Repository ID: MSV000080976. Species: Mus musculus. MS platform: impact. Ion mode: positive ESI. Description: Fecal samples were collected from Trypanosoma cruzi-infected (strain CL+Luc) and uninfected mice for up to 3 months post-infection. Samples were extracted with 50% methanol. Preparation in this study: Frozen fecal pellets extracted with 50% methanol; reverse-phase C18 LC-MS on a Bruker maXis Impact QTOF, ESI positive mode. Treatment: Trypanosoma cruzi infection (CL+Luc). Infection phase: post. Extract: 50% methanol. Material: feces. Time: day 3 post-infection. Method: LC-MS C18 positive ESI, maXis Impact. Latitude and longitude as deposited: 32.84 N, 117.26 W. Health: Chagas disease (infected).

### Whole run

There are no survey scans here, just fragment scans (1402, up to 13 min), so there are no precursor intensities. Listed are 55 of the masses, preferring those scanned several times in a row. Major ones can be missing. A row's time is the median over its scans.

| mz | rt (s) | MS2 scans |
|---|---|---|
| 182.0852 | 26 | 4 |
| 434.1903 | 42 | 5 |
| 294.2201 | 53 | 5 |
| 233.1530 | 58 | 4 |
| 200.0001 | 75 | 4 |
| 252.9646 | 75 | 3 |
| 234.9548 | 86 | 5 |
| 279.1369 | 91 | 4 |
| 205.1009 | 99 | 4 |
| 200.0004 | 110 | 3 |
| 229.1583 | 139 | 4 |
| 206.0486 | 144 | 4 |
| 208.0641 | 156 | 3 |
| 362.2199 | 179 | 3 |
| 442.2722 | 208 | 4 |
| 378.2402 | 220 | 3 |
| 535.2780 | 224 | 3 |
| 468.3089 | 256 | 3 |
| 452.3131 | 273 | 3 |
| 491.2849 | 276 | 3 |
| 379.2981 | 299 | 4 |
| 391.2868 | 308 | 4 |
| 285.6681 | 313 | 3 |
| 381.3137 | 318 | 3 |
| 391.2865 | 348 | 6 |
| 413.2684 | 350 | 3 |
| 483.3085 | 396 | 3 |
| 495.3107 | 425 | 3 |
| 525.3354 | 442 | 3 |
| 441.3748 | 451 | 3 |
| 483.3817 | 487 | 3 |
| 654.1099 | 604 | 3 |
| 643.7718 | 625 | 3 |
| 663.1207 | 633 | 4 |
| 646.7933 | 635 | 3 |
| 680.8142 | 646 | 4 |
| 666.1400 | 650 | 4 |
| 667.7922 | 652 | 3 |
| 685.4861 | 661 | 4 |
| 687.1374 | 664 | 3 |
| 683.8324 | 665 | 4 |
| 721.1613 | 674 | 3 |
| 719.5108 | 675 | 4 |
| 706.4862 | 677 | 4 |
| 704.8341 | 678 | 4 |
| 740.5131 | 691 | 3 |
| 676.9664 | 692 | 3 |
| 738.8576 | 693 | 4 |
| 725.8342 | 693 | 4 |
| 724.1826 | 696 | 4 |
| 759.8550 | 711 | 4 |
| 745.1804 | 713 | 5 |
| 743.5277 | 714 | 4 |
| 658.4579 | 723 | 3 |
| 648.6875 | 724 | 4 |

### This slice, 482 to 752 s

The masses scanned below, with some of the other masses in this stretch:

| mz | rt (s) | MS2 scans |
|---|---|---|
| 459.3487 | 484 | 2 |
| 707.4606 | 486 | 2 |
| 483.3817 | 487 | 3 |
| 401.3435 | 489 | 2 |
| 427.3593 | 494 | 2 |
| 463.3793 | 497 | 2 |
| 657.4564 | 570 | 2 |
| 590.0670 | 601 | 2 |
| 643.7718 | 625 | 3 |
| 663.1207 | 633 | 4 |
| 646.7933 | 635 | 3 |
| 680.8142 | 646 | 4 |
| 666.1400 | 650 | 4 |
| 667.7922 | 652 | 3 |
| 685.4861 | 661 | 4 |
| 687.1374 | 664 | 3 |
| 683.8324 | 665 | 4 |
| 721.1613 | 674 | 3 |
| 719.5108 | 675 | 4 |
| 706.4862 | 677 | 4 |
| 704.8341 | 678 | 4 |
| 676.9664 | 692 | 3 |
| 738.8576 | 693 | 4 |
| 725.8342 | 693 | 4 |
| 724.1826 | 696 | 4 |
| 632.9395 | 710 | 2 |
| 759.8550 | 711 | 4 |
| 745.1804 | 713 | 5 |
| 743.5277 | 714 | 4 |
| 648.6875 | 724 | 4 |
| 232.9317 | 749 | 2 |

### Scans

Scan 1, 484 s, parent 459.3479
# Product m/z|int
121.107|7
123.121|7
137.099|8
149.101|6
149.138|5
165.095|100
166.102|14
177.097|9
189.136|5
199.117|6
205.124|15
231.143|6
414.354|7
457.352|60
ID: Ion formula C29H47O4+; adduct and structure open. A better scan would help confirm this. Some main peaks are unassigned, so the spectrum may be mixed.

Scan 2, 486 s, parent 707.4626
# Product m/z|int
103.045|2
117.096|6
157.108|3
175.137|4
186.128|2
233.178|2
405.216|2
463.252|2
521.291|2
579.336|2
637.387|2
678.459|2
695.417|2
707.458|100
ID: Best ion formula, uncertain: C34H68NaO13+. A better scan would help confirm this.

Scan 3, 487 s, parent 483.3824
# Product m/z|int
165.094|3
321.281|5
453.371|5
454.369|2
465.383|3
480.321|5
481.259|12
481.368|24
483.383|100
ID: Best ion formula, uncertain: C30H52NaO3+. A better scan would help confirm this.

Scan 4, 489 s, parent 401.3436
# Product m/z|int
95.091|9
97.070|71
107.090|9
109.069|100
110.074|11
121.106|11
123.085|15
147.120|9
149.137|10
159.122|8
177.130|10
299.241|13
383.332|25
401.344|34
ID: Likely formula C27H44O2 ([M+H]+, ion C27H45O2+). Some main peaks are unassigned, so the spectrum may be mixed.

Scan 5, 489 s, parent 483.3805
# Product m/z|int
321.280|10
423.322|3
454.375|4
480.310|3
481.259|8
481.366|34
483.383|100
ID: Best ion formula, uncertain: C30H52NaO3+. A better scan would help confirm this.

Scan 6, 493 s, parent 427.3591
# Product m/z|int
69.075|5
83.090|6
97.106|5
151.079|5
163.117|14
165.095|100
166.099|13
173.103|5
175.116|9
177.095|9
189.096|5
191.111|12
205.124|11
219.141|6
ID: Best ion formula, uncertain: C29H47O2+. A better scan would help confirm this. Some main peaks are unassigned, so the spectrum may be mixed.

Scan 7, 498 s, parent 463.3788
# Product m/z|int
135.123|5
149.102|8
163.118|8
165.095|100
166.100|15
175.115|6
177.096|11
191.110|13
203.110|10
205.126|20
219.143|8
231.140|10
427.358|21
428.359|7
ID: Best ion formula, uncertain: C29H51O4+. This ion alone may not settle the call. Some main peaks are unassigned, so the spectrum may be mixed.

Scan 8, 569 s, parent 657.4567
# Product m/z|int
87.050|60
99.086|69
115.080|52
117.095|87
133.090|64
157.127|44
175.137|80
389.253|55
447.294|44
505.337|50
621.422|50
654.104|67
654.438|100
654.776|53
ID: Best ion formula, uncertain: C34H66NaO10+. The call may need more than this one scan. Some main peaks are unassigned, so the spectrum may be mixed.

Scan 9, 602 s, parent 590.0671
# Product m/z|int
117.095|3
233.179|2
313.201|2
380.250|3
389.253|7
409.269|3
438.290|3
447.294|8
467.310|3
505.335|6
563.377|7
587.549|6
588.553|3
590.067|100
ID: Reads as inorganic or metal-containing ion. A better scan would help confirm this. (p = 0.77)

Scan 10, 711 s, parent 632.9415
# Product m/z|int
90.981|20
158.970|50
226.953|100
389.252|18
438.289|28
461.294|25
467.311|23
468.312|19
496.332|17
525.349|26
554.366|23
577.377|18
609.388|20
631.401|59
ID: Reads as inorganic or metal-containing ion. A better scan would help confirm this. (p = 0.64)

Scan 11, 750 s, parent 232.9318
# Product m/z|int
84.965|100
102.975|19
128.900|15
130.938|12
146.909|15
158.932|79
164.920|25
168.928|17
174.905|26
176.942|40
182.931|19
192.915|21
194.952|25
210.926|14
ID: Reads as inorganic or metal-containing ion. (p = 0.80)

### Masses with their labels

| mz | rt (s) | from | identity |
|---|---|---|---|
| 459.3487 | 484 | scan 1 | probably C29H47O4+ (the spectrum may be mixed) |
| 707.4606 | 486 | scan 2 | tentatively C34H68NaO13+, in a PEG-type series, so probably a contaminant |
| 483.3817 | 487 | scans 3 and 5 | tentatively C30H52NaO3+ |
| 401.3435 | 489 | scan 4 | probably C27H44O2 [M+H]+ (the spectrum may be mixed) |
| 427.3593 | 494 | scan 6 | tentatively C29H47O2+ (the spectrum may be mixed) |
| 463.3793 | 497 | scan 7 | tentatively C29H51O4+ (the spectrum may be mixed) |
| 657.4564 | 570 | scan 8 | tentatively C34H66NaO10+ (the spectrum may be mixed), in a PEG-type series, so probably a contaminant |
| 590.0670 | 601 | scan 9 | probably an inorganic or metal-containing ion |
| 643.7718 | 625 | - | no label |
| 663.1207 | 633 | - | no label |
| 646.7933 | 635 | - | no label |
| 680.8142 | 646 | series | probably an ethoxylated polymer, one of a series 44.026 Da apart in neutral mass |
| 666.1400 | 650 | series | probably an ethoxylated polymer, one of a series 44.026 Da apart in neutral mass |
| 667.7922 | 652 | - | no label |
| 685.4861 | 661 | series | probably an ethoxylated polymer, one of a series 44.026 Da apart in neutral mass |
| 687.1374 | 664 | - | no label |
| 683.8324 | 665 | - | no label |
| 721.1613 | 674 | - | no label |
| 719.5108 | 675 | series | probably an ethoxylated polymer, one of a series 44.026 Da apart in neutral mass |
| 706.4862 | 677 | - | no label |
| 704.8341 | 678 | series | probably an ethoxylated polymer, one of a series 44.026 Da apart in neutral mass |
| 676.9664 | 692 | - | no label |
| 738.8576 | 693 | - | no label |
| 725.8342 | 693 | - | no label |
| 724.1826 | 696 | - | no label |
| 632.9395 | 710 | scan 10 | probably an inorganic or metal-containing ion |
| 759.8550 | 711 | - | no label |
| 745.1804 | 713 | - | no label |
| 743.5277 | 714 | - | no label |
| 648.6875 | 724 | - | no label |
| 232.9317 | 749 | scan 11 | probably an inorganic or metal-containing ion |